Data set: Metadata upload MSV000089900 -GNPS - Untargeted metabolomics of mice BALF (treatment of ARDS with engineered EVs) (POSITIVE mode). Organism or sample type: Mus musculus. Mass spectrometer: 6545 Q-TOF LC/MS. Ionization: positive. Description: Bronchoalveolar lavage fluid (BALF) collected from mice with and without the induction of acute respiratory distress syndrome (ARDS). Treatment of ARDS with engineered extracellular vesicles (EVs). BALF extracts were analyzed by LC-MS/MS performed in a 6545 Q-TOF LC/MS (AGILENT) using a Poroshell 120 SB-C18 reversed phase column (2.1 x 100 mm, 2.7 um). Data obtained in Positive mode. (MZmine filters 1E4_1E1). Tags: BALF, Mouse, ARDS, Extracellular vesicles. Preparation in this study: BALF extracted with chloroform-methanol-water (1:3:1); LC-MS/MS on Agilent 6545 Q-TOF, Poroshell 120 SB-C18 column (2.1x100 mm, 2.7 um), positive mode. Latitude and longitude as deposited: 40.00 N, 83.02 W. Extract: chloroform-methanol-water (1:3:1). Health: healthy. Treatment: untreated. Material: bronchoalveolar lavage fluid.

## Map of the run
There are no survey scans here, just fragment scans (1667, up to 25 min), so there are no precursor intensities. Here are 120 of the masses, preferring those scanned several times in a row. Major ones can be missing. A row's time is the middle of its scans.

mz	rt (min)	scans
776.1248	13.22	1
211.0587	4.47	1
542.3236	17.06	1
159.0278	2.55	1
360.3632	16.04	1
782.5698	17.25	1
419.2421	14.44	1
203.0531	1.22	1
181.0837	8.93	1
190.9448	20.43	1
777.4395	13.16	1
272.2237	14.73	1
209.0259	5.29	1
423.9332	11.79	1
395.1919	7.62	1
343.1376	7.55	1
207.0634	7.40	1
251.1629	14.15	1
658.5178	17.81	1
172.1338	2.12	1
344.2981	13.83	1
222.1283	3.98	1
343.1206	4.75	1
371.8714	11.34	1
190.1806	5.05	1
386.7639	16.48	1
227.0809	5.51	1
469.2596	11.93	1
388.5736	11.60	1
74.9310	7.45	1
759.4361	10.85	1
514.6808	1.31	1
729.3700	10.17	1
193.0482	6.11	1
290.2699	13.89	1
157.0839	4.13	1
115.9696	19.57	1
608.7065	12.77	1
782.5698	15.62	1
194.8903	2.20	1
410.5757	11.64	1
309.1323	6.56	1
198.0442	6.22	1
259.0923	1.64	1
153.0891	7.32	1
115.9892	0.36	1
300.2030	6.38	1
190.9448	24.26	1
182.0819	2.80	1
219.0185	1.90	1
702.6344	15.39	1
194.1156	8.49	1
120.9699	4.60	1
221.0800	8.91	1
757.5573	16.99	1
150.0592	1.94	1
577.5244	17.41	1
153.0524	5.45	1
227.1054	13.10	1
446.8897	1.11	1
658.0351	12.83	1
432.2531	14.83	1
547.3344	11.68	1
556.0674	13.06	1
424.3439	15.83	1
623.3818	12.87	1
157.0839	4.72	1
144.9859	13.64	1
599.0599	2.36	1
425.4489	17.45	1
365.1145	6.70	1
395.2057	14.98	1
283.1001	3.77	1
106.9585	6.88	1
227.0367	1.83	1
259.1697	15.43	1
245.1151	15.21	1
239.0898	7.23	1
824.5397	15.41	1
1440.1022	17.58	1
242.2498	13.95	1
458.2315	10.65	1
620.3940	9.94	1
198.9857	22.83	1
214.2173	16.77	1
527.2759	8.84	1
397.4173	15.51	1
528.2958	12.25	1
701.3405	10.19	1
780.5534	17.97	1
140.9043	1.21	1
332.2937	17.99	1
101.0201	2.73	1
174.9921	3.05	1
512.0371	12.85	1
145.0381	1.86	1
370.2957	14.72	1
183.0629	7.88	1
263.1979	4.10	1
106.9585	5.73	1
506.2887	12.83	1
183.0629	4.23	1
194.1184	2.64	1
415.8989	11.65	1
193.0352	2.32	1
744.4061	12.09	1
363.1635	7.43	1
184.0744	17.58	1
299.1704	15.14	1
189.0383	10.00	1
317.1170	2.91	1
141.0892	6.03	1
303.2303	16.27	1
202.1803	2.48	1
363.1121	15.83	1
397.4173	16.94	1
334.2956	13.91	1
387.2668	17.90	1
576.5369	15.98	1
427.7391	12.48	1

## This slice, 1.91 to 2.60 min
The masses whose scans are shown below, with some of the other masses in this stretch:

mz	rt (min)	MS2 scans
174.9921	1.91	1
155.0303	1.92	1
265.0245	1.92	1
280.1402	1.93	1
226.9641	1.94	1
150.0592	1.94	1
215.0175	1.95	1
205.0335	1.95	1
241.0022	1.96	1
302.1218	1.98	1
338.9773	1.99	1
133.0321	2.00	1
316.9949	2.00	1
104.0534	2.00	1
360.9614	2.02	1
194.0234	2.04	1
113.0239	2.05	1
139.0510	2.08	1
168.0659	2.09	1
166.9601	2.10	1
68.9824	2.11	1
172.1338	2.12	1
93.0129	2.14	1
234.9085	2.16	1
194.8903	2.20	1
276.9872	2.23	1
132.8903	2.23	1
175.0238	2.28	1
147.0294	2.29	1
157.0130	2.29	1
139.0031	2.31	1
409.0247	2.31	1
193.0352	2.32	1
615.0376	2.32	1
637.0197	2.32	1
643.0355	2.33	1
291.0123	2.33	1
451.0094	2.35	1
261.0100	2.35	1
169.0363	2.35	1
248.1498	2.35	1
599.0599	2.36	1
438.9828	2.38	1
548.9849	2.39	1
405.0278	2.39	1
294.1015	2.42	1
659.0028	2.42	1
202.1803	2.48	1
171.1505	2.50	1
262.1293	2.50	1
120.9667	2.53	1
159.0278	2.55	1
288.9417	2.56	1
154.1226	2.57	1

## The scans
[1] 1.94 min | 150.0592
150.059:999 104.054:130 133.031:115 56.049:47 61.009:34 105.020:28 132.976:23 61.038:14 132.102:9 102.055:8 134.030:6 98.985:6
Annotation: [M+H]+ of Methionine (C5H11NO2S); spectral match. CSCCC(N)C(=O)O. (Organic acids and derivatives / Carboxylic acids and derivatives).
Peak formulas, by exact mass:
- 150.059 = C5H12NO2S+ (precursor)
- 133.031 = C5H9O2S+ (loss of NH3)
- 104.054 = C4H10NS+ (loss of CH2O2)
- 102.055 = C4H8NO2+ (loss of CH4S)
- 56.049 = C3H6N+ (loss of C2H6O2S)

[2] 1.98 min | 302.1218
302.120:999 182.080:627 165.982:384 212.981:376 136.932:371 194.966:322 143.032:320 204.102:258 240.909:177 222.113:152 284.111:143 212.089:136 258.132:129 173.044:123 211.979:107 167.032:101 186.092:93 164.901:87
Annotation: Ion C11H21NNaO7+, likely [M+Na]+ of C11H21NO7; structure open.

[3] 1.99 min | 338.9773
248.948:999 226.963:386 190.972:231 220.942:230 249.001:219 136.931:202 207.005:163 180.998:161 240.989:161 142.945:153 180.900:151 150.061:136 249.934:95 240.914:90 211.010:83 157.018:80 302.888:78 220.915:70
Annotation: Reads as inorganic or metal-containing ion. A better scan would help confirm this. Estimated probability 0.74.

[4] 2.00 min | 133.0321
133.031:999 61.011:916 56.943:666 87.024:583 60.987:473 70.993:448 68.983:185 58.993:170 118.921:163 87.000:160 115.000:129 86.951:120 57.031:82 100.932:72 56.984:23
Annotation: Comes out with scan 1, and together they fit one molecule, C5H11NO2S, as [M+H]+ there and [M+H-NH3]+ here. That would make the ion C5H9O2S+.

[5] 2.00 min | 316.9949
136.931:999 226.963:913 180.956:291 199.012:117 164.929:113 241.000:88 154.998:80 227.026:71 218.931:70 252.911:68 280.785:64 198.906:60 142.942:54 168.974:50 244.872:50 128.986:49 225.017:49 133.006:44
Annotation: Reads as inorganic or metal-containing ion. Estimated probability 0.80.

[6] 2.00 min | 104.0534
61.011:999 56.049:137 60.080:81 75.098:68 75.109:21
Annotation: The ion is C4H10NS+. Possibly formed in the source. Estimated probability 1.00.
Peak formulas, by exact mass:
- 61.011 = C2H5S+ (loss of C2H5N)
- 60.080 = C3H10N+ (loss of CS)
- 56.049 = C3H6N+ (loss of CH4S)

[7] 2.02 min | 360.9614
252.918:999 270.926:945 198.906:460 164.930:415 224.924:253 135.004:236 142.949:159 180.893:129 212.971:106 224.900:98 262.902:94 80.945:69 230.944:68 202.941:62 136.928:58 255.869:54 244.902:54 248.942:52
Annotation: Reads as inorganic or metal-containing ion. Estimated probability 0.80.

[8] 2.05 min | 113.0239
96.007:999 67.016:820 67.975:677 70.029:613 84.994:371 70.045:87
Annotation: Ion C5H5O3+, likely [M+H]+ of C5H4O3; structure open.

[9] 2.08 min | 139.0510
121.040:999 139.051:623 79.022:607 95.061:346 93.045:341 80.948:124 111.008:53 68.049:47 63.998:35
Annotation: Likely Urocanic acid, O=C(O)C=Cc1cnc[nH]1 (C6H6N2O2, [M+H]+). Estimated probability 0.82.
Peak formulas, by exact mass:
- 139.051 = C6H7N2O2+ (precursor)
- 121.040 = C6H5N2O+ (loss of H2O)
- 95.061 = C5H7N2+ (loss of CO2)
- 93.045 = C5H5N2+ (loss of CH2O2)
- 68.049 = C4H6N+ (loss of C2HNO2)
Possible structures for C6H6N2O2 [M+H]+ (probability):
- Urocanic acid, O=C(O)C=Cc1cnc[nH]1: 0.82
- something else: 0.18

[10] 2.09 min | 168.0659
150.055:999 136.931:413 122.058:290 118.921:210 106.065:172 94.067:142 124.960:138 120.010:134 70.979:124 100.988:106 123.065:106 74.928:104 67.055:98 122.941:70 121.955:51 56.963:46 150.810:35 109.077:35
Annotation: Ion C8H10NO3+, likely [M+H]+ of C8H9NO3; structure open.

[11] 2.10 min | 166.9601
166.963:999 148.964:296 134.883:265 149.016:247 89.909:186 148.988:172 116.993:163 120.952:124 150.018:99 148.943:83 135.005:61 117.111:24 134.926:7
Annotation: Reads as inorganic or metal-containing ion. A better scan would help confirm this. Estimated probability 0.64.

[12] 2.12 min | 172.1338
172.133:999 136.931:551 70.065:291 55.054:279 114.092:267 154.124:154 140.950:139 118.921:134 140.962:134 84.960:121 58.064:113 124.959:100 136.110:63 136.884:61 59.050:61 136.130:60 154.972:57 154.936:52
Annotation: Ion C9H18NO2+, likely [M+H]+ of C9H17NO2; structure open.

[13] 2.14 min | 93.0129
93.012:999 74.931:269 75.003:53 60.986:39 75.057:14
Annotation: Reads as inorganic or metal-containing ion. Estimated probability 0.80.

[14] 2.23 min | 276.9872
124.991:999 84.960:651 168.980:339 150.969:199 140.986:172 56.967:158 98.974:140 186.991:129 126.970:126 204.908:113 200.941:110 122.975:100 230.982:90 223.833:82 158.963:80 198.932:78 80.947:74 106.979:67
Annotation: Reads as inorganic or metal-containing ion. Estimated probability 0.80.

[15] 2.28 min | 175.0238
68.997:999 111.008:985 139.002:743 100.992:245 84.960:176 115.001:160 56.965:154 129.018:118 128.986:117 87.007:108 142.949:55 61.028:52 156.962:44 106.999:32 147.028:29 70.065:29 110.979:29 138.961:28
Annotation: Ion C6H7O6+, likely [M+H]+ of C6H6O6; structure open. Estimated probability 0.86.
Peak formulas, by exact mass:
- 129.018 = C5H5O4+ (loss of CH2O2)
- 111.008 = C5H3O3+ (loss of CH2O2 + H2O)
- 68.997 = C3HO2+ (loss of C3H6O4)
- 61.028 = C2H5O2+ (loss of C4H2O4)
Possible structures (probability):
- 3,4-dihydroxyhexa-2,4-dienedioic acid, O=C(O)C=C(O)C(O)=CC(=O)O as [M+H]+: 0.17
- Citric acid, O=C(O)CC(O)(CC(=O)O)C(=O)O as [M+H-H2O]+: 0.10
- Aconitic acid, O=C(O)C=C(CC(=O)O)C(=O)O as [M+H]+: 0.09
- 2,4-dioxohexanedioic acid, O=C(O)CC(=O)CC(=O)C(=O)O as [M+H]+ (in silico): 0.03
- something else: 0.61

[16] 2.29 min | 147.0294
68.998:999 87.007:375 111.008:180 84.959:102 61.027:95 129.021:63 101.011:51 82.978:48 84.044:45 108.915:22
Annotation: Likely Acetonedicarboxylic acid, O=C(O)CC(=O)CC(=O)O (C5H6O5, [M+H]+). Estimated probability 0.77.
Peak formulas, by exact mass:
- 111.008 = C5H3O3+ (loss of 2 H2O)
- 87.007 = C3H3O3+ (loss of C2H4O2)
- 68.998 = C3HO2+ (loss of C2H6O3)
Possible structures for C5H6O5 [M+H]+ (probability):
- Acetonedicarboxylic acid, O=C(O)CC(=O)CC(=O)O: 0.77
- something else: 0.23

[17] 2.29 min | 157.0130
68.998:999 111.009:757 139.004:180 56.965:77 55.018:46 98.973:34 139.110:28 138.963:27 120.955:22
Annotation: Elutes with scan 15, and together they fit one molecule, C6H6O6, as [M+H]+ there and [M+H-H2O]+ here. The ion is then C6H5O5+.
Peak formulas, by exact mass:
- 111.009 = C5H3O3+ (loss of CH2O2)
- 68.998 = C3HO2+ (loss of C3H4O3)
- 55.018 = C3H3O+ (loss of C3H2O4)

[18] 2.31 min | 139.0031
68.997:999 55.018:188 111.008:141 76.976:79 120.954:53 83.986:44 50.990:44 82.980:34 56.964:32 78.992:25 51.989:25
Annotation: Elutes with scan 15, and the two masses fit one molecule, C6H6O6, as [M+H]+ there and [M+H-2H2O]+ here. The ion is then C6H3O4+.
Peak formulas, by exact mass:
- 111.008 = C5H3O3+ (loss of CO)
- 68.997 = C3HO2+ (loss of C3H2O2)
- 55.018 = C3H3O+ (loss of C3O3)
Possible structures (probability):
- 3-hydroxy-7-oxabicyclo[4.1.0]hepta-1(6),3-diene-2,5-dione, O=c1cc(O)c(=O)c2oc1=2 as [M+H]+: 0.05
- 2-hydroxy-6-oxopyran-4-carboxylic acid, O=C(O)c1cc(O)oc(=O)c1 as [M+H-H2O]+: 0.04
- 4-hydroxy-6-oxopyran-3-carboxylic acid, O=C(O)c1coc(=O)cc1O as [M+H-H2O]+: 0.03
- cyclohex-5-ene-1,2,3,4-tetrone, O=c1ccc(=O)c(=O)c1=O as [M+H]+: 0.03
- 4-hydroxy-6-oxopyran-2-carboxylic acid, O=C(O)c1cc(O)cc(=O)o1 as [M+H-H2O]+: 0.03
- something else: 0.82

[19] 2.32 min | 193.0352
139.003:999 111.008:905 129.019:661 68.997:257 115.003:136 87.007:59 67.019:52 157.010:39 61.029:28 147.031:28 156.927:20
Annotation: Putatively Citric acid (C6H8O7, [M+H]+): O=C(O)CC(O)(CC(=O)O)C(=O)O A positional isomer or stereoisomer could give the same spectrum. Belongs to Organic acids and derivatives / Carboxylic acids and derivatives.
Peak formulas, by exact mass:
- 129.019 = C5H5O4+ (loss of CH2O2 + H2O)
- 115.003 = C4H3O4+ (loss of C2H6O3)
- 111.008 = C5H3O3+
- 87.007 = C3H3O3+ (loss of C3H6O4)
- 68.997 = C3HO2+ (loss of C3H8O5)

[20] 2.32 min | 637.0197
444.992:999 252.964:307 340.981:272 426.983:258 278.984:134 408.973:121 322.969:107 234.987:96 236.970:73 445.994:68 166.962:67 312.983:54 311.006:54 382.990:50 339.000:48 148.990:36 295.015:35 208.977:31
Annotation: Reads as inorganic or metal-containing ion. Estimated probability 0.80.

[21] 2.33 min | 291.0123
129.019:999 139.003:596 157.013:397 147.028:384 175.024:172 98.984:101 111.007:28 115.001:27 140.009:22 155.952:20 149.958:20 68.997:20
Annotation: Ion C6H12O11P+, likely [M+H]+ of C6H11O11P; structure open. Estimated probability 0.80.
Peak formulas, by exact mass:
- 157.013 = C6H5O5+
- 129.019 = C5H5O4+
- 98.984 = H4O4P+ (loss of C6H8O7)

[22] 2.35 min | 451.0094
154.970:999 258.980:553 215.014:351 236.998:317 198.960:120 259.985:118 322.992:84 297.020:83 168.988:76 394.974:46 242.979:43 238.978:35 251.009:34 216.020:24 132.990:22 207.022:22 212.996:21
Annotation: Reads as inorganic or metal-containing ion. Estimated probability 0.80.

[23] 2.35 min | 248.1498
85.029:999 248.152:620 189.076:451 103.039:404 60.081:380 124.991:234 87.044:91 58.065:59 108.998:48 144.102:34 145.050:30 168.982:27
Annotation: CAR 4:0;O, C11H21NO5, [M+H]+; acylcarnitine by its class-specific fragments. Only the carbons, unsaturation and extra oxygens of the chain are known.
Peak formulas, by exact mass:
- 248.152 = C11H22NO5+ (precursor)
- 189.076 = C8H13O5+ (loss of C3H9N)
- 103.039 = C4H7O3+ (loss of C7H15NO2)
- 87.044 = C4H7O2+ (loss of C7H15NO3)
- 85.029 = C4H5O2+ (loss of C7H17NO3)
- 60.081 = C3H10N+ (loss of C8H12O5)
- 58.065 = C3H8N+ (loss of C8H14O5)

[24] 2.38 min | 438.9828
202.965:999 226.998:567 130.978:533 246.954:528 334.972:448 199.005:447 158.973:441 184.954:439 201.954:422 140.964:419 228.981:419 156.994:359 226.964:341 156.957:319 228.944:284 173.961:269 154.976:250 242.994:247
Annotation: Reads as inorganic or metal-containing ion. Estimated probability 0.80.

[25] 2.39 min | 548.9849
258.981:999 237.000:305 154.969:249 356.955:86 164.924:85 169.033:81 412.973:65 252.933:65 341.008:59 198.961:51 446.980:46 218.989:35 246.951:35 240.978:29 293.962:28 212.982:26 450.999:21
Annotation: Reads as inorganic or metal-containing ion. Estimated probability 0.80.

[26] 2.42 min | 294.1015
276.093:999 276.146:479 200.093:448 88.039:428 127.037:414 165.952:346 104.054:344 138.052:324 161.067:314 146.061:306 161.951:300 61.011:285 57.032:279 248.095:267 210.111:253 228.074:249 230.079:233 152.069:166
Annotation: Mass differences fit CH2O2 to 248.095.

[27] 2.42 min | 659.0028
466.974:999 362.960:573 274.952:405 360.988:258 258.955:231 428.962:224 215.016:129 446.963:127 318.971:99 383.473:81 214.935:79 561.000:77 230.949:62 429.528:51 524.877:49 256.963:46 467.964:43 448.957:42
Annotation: Reads as inorganic or metal-containing ion. Estimated probability 0.80.

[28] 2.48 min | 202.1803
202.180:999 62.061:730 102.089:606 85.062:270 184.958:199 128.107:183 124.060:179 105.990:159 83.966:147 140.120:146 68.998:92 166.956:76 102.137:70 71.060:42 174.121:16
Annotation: Likely 4-Hydroxy-1-(2-hydroxyethyl)-2,2,6,6-tetramethylpiperidine, CC1(C)CC(O)CC(C)(C)N1CCO (C11H23NO2, [M+H]+).

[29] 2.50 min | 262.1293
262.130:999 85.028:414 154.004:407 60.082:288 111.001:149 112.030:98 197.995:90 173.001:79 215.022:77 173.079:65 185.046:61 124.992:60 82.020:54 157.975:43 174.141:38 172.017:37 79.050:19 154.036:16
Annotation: Fragments are those of a acylcarnitine. Mass fits CAR 4:1;O2, C11H19NO6, as [M+H]+. Only the carbons, unsaturation and extra oxygens of the chain are known.
Peak formulas, by exact mass:
- 262.130 = C11H20NO6+ (precursor)
- 185.046 = C8H9O5+
- 85.028 = C4H5O2+ (loss of C7H15NO4)
- 60.082 = C3H10N+

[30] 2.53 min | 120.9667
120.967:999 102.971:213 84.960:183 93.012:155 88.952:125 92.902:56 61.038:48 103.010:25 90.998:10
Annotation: Reads as inorganic or metal-containing ion. Estimated probability 0.80.

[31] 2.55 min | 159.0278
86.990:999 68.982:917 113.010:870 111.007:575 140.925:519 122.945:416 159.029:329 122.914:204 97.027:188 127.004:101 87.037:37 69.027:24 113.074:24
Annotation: Tentative composition C5H4N4NaO+. This ion alone may not settle the call. Much of the strong signal is not assigned to this ion.

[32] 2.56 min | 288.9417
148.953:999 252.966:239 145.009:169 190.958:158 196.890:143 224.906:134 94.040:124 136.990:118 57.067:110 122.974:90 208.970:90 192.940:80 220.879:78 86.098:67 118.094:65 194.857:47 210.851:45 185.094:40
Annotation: Mass differences fit HCl to 252.966.

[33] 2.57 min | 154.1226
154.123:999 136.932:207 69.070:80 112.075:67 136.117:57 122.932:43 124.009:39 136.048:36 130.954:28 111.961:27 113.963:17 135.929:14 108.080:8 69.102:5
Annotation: Tentative composition C9H16NO+. A better scan would help confirm this.

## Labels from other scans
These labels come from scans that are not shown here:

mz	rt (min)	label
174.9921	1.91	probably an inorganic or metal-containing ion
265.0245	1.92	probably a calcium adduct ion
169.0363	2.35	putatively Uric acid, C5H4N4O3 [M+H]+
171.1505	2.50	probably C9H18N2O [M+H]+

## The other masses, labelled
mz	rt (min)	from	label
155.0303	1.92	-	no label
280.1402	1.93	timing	probably [M+H]+ of the molecule that gives 302.1218 (C11H21NO7)
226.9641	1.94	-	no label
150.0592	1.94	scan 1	putatively Methionine, C5H11NO2S [M+H]+
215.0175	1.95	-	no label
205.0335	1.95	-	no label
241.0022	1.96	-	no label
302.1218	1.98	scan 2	probably C11H21NO7 [M+Na]+
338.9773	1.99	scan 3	probably an inorganic or metal-containing ion
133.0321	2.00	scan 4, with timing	probably [M+H-NH3]+ of the molecule that gives 150.0592 (putatively Methionine)
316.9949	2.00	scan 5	probably an inorganic or metal-containing ion
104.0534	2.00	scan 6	C4H10NS+
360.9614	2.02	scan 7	probably an inorganic or metal-containing ion
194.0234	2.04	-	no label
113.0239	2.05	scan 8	probably C5H4O3 [M+H]+
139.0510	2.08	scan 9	likely Urocanic acid, C6H6N2O2 [M+H]+
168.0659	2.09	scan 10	probably C8H9NO3 [M+H]+
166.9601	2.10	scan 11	probably an inorganic or metal-containing ion
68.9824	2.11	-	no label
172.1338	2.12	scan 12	probably C9H17NO2 [M+H]+
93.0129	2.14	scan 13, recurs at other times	probably an inorganic or metal-containing ion (perhaps background, or a peak's tail)
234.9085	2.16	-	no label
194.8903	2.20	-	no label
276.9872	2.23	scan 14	probably an inorganic or metal-containing ion
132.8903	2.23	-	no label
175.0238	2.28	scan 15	probably C6H6O6 [M+H]+
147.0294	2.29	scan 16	likely Acetonedicarboxylic acid, C5H6O5 [M+H]+
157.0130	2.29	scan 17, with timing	probably [M+H-2H2O]+ of the molecule that gives 193.0352 (putatively Citric acid)
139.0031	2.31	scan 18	probably C6H3O4+
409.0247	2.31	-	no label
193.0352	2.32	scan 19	putatively Citric acid, C6H8O7 [M+H]+
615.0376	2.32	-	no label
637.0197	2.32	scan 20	probably an inorganic or metal-containing ion
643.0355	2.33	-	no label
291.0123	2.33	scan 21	probably C6H11O11P [M+H]+
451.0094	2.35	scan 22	probably an inorganic or metal-containing ion
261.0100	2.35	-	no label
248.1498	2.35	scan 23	CAR 4:0;O, C11H21NO5 [M+H]+
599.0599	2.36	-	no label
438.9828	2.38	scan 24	probably an inorganic or metal-containing ion
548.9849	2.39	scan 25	probably an inorganic or metal-containing ion
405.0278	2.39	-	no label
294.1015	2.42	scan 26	no label
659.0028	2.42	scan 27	probably an inorganic or metal-containing ion
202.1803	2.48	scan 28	likely 4-Hydroxy-1-(2-hydroxyethyl)-2,2,6,6-tetramethylpiperidine, C11H23NO2 [M+H]+, usually a lab contaminant
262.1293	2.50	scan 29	CAR 4:1;O2, C11H19NO6 [M+H]+
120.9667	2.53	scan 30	probably an inorganic or metal-containing ion
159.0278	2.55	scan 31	tentatively C5H4N4NaO+ (the spectrum may be mixed)
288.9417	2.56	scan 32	no label
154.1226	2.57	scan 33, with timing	probably [M+H-NH3]+ of the molecule that gives 171.1505 (C9H18N2O)

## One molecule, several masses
- At 1.94 min, 2 masses probably come from one molecule, putatively Methionine (C5H11NO2S): 150.0592 [M+H]+ and 133.0321 [M+H-NH3]+.
- At 1.98 min, 2 masses probably come from one molecule, C11H21NO7: 302.1218 [M+Na]+ and 280.1402 [M+H]+.
- At 2.32 min, 2 masses probably come from one molecule, putatively Citric acid (C6H8O7): 193.0352 [M+H]+ and 157.0130 [M+H-2H2O]+.
- At 2.50 min, 2 masses probably come from one molecule, C9H18N2O: 171.1505 [M+H]+ and 154.1226 [M+H-NH3]+.